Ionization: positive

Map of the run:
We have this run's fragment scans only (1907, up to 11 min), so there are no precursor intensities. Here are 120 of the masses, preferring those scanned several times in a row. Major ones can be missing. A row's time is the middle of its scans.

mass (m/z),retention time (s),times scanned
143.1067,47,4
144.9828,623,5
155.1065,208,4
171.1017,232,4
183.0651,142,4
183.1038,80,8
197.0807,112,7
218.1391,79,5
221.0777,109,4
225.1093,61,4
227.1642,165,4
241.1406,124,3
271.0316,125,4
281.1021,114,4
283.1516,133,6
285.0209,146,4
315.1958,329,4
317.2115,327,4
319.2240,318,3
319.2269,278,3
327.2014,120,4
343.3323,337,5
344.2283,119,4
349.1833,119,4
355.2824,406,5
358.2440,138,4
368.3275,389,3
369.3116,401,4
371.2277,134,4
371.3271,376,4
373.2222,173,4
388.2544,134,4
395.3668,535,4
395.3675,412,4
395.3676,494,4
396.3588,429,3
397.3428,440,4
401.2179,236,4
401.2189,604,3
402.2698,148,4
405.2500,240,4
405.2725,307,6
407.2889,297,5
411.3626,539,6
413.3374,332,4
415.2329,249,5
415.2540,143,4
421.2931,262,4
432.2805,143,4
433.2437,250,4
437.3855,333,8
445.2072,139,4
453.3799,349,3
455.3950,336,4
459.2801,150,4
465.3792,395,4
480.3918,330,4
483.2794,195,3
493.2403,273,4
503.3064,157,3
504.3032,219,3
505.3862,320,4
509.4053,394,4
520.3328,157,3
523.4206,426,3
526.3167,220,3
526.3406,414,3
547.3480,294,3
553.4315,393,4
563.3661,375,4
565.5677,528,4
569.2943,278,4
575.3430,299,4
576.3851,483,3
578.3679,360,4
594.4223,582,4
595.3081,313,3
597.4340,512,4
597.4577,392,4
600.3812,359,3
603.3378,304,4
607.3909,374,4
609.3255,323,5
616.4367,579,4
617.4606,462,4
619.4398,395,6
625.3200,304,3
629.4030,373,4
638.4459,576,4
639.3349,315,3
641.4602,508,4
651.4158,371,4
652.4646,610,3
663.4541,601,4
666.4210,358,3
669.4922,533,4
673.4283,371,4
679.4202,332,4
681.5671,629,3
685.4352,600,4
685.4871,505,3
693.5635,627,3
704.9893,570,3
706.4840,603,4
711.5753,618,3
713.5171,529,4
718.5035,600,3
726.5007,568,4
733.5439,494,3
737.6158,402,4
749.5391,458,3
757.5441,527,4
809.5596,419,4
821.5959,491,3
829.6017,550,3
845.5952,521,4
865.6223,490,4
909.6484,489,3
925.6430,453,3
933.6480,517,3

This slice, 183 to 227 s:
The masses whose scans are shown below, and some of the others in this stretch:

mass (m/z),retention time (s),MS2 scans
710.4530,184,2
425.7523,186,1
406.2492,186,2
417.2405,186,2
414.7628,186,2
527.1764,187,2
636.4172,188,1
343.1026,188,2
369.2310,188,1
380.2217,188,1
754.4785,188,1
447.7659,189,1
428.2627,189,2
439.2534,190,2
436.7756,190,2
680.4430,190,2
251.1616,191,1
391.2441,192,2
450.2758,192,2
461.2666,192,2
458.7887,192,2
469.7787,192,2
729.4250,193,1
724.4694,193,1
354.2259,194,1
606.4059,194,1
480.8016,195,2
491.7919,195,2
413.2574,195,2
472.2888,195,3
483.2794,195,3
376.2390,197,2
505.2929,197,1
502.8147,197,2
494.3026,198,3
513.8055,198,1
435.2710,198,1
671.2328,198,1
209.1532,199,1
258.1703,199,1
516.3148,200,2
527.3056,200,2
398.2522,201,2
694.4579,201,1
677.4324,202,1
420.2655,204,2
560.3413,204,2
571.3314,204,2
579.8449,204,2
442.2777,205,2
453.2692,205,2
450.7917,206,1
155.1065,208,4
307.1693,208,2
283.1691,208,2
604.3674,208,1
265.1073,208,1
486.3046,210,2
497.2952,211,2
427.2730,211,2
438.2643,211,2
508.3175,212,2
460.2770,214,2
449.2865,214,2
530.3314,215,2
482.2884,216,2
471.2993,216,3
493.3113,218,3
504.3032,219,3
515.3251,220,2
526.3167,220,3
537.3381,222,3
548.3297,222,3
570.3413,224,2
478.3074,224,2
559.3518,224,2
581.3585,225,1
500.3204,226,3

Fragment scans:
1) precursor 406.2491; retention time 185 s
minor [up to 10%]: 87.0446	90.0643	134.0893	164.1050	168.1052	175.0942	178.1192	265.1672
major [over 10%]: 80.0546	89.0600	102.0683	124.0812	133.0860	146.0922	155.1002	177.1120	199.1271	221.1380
Small ions: 146.0922 C5H12N3O2+, 89.0600 C4H9O2+, 87.0446 C4H7O2+. Commonly read as 89.0600 (polyethylene glycol unit), though other structures fit. Formula: undetermined. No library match.

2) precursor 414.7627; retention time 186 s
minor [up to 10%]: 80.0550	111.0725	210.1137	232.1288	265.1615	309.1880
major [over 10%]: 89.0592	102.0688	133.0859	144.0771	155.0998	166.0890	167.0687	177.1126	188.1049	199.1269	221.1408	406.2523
Small ions: 89.0592 C4H9O2+. Commonly read as 89.0592 (polyethylene glycol unit), though other structures fit. Formula: undetermined. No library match.

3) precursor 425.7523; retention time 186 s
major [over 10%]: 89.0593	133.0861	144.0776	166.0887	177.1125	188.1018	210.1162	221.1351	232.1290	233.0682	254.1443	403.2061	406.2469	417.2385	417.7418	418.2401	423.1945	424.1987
Small ions: 89.0593 C4H9O2+. Commonly read as 89.0593 (polyethylene glycol unit), though other structures fit. Formula: undetermined. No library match.

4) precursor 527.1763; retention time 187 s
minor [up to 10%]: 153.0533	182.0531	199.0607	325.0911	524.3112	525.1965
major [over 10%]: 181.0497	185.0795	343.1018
C24H31O13+; most likely C24H30O13 as [M+H]+. No structure assigned. This scan alone may not settle the call. Confidence 0.78.
Candidates for C24H30O13 [M+H]+, with the chance of each: COc1cc(C(=O)OCC2OC(Oc3cc(OC)c(OC)c(OC)c3)C(O)C(O)C2O)cc(OC)c1O 0.19; COc1cc(OC)c(OC2OC(COC(=O)c3cc(OC)c(O)c(OC)c3)C(O)C(O)C2O)c(OC)c1 (in silico) 0.03; none of these 0.78
Peak formulas, by exact mass: 181.0497: C9H9O4+; 199.0607: C9H11O5+; 325.0911: C15H17O8+; 343.1018: C15H19O9+ loss of C9H12O4

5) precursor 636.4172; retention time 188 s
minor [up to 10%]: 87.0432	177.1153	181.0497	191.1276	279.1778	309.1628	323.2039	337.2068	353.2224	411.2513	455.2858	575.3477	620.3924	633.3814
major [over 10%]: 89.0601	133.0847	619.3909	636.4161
Tentative composition C28H62NO14+. This scan alone may not settle the call.

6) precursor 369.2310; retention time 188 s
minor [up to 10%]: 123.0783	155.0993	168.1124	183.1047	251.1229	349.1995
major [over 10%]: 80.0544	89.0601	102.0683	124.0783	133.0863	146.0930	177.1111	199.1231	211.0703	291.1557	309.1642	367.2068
Small ions: 168.1124 C8H14N3O+, 89.0601 C4H9O2+. Commonly read as 89.0601 (polyethylene glycol unit), though other structures fit. Formula: undetermined. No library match.

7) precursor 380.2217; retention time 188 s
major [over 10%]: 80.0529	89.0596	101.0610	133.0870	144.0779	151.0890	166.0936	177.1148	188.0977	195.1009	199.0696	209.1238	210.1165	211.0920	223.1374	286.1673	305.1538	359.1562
Tentative composition C24H30NO3+.

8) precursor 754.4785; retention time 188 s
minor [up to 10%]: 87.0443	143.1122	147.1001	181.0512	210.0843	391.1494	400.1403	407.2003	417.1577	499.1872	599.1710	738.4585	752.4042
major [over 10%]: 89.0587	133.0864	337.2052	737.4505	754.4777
Losses from the precursor: NH3 to 737.4505. Small ions: 87.0443 C4H7O2+. Formula: undetermined. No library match.

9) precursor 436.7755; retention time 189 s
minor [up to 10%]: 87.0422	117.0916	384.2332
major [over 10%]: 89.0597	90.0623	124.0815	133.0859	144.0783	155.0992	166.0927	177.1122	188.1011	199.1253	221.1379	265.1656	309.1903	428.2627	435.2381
Small ions: 117.0916 C6H13O2+, 89.0597 C4H9O2+. Commonly read as 89.0597 (polyethylene glycol unit), though other structures fit. Formula: undetermined. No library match.

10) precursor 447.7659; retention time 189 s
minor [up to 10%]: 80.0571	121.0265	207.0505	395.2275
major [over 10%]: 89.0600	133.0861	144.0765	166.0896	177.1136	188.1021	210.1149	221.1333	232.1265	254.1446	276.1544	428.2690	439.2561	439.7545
Small ions: 144.0765 C5H10N3O2+, 89.0600 C4H9O2+. Commonly read as 89.0600 (polyethylene glycol unit), though other structures fit. Formula: undetermined. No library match.

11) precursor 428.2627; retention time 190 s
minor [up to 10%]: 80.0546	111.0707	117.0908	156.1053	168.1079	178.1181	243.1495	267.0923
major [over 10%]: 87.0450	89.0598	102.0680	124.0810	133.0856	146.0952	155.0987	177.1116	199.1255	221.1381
Tentative composition C22H38NO7+. This scan alone may not settle the call. Confidence 0.81.
Peak formulas, by exact mass: 87.0450: C4H7O2+; 89.0598: C4H9O2+; 117.0908: C6H13O2+; 221.1381: C10H21O5+

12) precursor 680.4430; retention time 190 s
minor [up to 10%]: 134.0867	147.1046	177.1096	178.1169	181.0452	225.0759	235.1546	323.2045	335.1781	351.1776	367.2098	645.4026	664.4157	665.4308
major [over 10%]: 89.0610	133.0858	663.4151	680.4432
Losses from the precursor: NH3 to 663.4151. Formula: undetermined. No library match.

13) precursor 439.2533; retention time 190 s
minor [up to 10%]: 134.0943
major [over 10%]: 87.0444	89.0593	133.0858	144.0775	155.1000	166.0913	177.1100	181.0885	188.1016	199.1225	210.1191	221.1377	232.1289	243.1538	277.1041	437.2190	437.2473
Small ions: 89.0593 C4H9O2+, 87.0444 C4H7O2+. Commonly read as 89.0593 (polyethylene glycol unit), though other structures fit. Formula: undetermined. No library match.

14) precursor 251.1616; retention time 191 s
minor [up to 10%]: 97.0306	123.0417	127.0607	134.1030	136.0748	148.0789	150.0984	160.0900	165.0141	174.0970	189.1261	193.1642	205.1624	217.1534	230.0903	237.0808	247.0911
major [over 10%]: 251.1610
Tentative composition C13H24NaO3+. This scan alone may not settle the call.

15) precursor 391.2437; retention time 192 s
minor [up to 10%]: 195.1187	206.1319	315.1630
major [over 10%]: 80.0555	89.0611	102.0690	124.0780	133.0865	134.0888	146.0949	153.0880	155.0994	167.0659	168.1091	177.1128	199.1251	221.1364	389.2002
Formula: undetermined. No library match.

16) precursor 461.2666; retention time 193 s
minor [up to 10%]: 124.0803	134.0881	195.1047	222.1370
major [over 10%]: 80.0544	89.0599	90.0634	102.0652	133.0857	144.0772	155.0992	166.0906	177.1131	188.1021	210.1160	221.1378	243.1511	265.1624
Small ions: 89.0599 C4H9O2+. Commonly read as 89.0599 (polyethylene glycol unit), though other structures fit. Formula: undetermined. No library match.

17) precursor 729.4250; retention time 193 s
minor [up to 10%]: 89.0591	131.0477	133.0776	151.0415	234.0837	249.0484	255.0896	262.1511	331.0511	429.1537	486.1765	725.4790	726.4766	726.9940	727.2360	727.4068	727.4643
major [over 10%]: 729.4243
Small ions: 89.0591 C4H9O2+. Commonly read as 89.0591 (polyethylene glycol unit), though other structures fit. Formula: undetermined. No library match.

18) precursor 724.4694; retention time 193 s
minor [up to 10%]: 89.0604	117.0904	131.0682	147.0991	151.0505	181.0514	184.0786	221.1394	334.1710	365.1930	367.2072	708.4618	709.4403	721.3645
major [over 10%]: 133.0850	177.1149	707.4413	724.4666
Losses from the precursor: NH3 to 707.4413. Formula: undetermined. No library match.

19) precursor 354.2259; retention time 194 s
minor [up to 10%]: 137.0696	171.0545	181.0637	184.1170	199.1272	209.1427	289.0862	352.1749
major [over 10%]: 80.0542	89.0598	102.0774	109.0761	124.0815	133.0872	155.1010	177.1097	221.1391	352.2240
Small ions: 109.0761 C6H9N2+, 89.0598 C4H9O2+. Commonly read as 89.0598 (polyethylene glycol unit), though other structures fit. Formula: undetermined. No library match.

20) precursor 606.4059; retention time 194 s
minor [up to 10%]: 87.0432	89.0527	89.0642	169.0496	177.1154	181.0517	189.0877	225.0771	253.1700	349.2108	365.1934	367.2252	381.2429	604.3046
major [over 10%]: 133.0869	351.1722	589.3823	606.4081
Tentative composition C27H60NO13+. This scan alone may not settle the call.

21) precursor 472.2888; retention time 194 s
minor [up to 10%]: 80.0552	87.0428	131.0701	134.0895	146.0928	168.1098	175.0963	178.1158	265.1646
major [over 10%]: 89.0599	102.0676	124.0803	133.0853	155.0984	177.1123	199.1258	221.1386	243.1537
Tentative composition C24H42NO8+. This scan alone may not settle the call. Confidence 0.69.
Peak formulas, by exact mass: 89.0599: C4H9O2+; 131.0701: C6H11O3+; 175.0963: C8H15O4+; 221.1386: C10H21O5+; 265.1646: C12H25O6+

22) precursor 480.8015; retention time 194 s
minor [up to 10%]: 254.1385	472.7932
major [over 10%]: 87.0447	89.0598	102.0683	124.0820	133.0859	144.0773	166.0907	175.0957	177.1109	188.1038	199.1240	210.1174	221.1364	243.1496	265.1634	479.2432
Small ions: 89.0598 C4H9O2+, 87.0447 C4H7O2+. Commonly read as 89.0598 (polyethylene glycol unit), though other structures fit. Formula: undetermined. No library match.

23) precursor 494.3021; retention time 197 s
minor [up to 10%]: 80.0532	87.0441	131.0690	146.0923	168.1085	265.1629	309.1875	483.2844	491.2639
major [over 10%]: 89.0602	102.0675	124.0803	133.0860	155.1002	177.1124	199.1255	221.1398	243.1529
Small ions: 146.0923 C5H12N3O2+, 89.0602 C4H9O2+, 87.0441 C4H7O2+. Commonly read as 89.0602 (polyethylene glycol unit), though other structures fit. Formula: undetermined. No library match.

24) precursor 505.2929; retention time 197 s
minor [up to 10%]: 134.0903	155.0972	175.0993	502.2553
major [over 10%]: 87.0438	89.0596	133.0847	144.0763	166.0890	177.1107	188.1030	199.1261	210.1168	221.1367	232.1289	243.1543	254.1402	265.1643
Small ions: 144.0763 C5H10N3O2+, 89.0596 C4H9O2+, 87.0438 C4H7O2+. Commonly read as 89.0596 (polyethylene glycol unit), though other structures fit. Formula: undetermined. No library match.

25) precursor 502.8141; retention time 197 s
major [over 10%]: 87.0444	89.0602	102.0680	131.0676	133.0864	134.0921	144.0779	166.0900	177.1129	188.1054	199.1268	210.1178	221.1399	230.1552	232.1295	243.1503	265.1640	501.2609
Small ions: 89.0602 C4H9O2+, 87.0444 C4H7O2+. Commonly read as 89.0602 (polyethylene glycol unit), though other structures fit. Formula: undetermined. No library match.

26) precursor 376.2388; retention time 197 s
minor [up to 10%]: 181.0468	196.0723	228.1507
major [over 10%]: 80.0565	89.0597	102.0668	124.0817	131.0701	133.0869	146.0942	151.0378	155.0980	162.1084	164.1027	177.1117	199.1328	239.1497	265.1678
Small ions: 131.0701 C6H11O3+, 89.0597 C4H9O2+. Commonly read as 89.0597 (polyethylene glycol unit), though other structures fit. Formula: undetermined. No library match.

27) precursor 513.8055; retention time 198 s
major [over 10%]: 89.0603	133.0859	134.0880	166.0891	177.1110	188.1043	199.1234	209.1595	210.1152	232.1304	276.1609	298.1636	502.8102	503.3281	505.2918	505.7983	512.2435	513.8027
Small ions: 89.0603 C4H9O2+. Commonly read as 89.0603 (polyethylene glycol unit), though other structures fit. Formula: undetermined. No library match.

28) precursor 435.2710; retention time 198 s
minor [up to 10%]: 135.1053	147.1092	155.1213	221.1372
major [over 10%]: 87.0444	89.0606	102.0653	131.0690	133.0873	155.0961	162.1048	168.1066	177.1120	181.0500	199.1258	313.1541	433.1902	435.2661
Small ions: 87.0444 C4H7O2+. Formula: undetermined. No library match.

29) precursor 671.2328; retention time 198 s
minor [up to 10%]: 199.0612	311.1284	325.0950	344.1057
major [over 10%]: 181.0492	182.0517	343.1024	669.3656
C34H39O14+; most likely C34H38O14 as [M+H]+. No structure assigned. Confidence 0.75.
Peak formulas, by exact mass: 181.0492: C9H9O4+; 311.1284: C19H19O4+; 343.1024: C15H19O9+

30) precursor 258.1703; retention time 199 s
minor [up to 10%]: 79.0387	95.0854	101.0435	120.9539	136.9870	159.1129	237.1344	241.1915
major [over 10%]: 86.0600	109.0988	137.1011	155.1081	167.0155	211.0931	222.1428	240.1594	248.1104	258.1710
Tentative composition C13H24NO4+.

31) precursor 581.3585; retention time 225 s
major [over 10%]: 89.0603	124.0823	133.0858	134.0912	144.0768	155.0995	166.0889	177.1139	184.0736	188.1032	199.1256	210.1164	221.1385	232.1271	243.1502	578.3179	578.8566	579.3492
Small ions: 144.0768 C5H10N3O2+, 89.0603 C4H9O2+. Commonly read as 89.0603 (polyethylene glycol unit), though other structures fit. Formula: undetermined. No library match.

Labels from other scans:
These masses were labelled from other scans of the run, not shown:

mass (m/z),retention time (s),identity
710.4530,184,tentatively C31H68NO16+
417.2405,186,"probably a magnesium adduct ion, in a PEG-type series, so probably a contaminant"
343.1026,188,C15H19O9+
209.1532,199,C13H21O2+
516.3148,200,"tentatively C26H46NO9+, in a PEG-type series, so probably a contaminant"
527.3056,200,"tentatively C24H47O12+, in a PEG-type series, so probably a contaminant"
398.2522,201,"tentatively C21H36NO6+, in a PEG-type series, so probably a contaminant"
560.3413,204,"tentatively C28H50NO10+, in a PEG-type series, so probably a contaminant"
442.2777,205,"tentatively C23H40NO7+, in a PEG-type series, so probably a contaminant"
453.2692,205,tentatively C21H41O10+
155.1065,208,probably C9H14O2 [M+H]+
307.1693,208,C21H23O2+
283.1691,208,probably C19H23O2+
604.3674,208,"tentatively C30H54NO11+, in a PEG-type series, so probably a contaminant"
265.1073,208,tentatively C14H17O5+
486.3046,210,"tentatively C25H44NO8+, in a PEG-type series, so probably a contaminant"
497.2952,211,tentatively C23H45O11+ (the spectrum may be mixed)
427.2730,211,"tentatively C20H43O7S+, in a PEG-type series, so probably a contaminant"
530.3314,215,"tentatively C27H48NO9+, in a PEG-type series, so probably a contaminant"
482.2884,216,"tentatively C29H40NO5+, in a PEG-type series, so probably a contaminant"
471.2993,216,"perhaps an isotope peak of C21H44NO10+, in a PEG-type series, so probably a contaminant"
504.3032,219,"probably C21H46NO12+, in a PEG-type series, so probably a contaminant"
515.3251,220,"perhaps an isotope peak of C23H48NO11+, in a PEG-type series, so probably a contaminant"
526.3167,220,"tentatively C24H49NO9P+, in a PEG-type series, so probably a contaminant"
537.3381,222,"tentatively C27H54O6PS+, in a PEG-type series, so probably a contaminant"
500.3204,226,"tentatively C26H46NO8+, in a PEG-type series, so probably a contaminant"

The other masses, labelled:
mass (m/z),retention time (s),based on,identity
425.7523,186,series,"likely an ethoxylated polymer, one of a series 44.026 Da apart in neutral mass"
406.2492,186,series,"likely an ethoxylated polymer, one of a series 44.026 Da apart in neutral mass"
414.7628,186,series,"likely an ethoxylated polymer, one of a series 44.026 Da apart in neutral mass"
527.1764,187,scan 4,probably C24H30O13 [M+H]+
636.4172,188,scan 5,"tentatively C28H62NO14+, in a PEG-type series, so probably a contaminant"
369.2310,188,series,"likely an ethoxylated polymer, one of a series 44.026 Da apart in neutral mass"
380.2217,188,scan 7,tentatively C24H30NO3+
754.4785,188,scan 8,unlabelled
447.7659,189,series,"likely an ethoxylated polymer, one of a series 44.026 Da apart in neutral mass"
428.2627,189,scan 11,"tentatively C22H38NO7+, in a PEG-type series, so probably a contaminant"
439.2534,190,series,"likely an ethoxylated polymer, one of a series 44.026 Da apart in neutral mass"
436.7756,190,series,"likely an ethoxylated polymer, one of a series 44.026 Da apart in neutral mass"
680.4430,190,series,"likely an ethoxylated polymer, one of a series 44.026 Da apart in neutral mass"
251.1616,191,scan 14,tentatively C13H24NaO3+
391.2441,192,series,"likely an ethoxylated polymer, one of a series 44.026 Da apart in neutral mass"
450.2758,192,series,"likely an ethoxylated polymer, one of a series 44.026 Da apart in neutral mass"
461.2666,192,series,"likely an ethoxylated polymer, one of a series 44.026 Da apart in neutral mass"
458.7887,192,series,"likely an ethoxylated polymer, one of a series 44.026 Da apart in neutral mass"
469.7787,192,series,"likely an ethoxylated polymer, one of a series 44.026 Da apart in neutral mass"
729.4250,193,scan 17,unlabelled
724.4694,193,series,"likely an ethoxylated polymer, one of a series 44.026 Da apart in neutral mass"
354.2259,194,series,"likely an ethoxylated polymer, one of a series 44.026 Da apart in neutral mass"
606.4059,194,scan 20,tentatively C27H60NO13+
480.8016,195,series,"likely an ethoxylated polymer, one of a series 44.026 Da apart in neutral mass"
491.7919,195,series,"likely an ethoxylated polymer, one of a series 44.026 Da apart in neutral mass"
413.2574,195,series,"likely an ethoxylated polymer, one of a series 44.026 Da apart in neutral mass"
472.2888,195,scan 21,"tentatively C24H42NO8+, in a PEG-type series, so probably a contaminant"
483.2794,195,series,"likely an ethoxylated polymer, one of a series 44.026 Da apart in neutral mass"
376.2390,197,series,"likely an ethoxylated polymer, one of a series 44.026 Da apart in neutral mass"
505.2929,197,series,"likely an ethoxylated polymer, one of a series 44.026 Da apart in neutral mass"
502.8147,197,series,"likely an ethoxylated polymer, one of a series 44.026 Da apart in neutral mass"
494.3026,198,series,"likely an ethoxylated polymer, one of a series 44.026 Da apart in neutral mass"
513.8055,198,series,"likely an ethoxylated polymer, one of a series 44.026 Da apart in neutral mass"
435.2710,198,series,"likely an ethoxylated polymer, one of a series 44.026 Da apart in neutral mass"
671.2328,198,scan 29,probably C34H38O14 [M+H]+
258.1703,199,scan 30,tentatively C13H24NO4+
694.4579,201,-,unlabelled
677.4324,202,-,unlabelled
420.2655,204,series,"likely an ethoxylated polymer, one of a series 44.026 Da apart in neutral mass"
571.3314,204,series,"likely an ethoxylated polymer, one of a series 44.026 Da apart in neutral mass"
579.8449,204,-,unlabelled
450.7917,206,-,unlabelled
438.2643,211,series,"likely an ethoxylated polymer, one of a series 44.026 Da apart in neutral mass"
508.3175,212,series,"likely an ethoxylated polymer, one of a series 44.026 Da apart in neutral mass"
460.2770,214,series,"likely an ethoxylated polymer, one of a series 44.026 Da apart in neutral mass"
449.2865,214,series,"likely an ethoxylated polymer, one of a series 44.026 Da apart in neutral mass"
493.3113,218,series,"likely an ethoxylated polymer, one of a series 44.026 Da apart in neutral mass"
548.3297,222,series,"likely an ethoxylated polymer, one of a series 44.026 Da apart in neutral mass"
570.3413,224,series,"likely an ethoxylated polymer, one of a series 44.026 Da apart in neutral mass"
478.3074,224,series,"likely an ethoxylated polymer, one of a series 44.026 Da apart in neutral mass"
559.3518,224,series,"likely an ethoxylated polymer, one of a series 44.026 Da apart in neutral mass"
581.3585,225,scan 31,unlabelled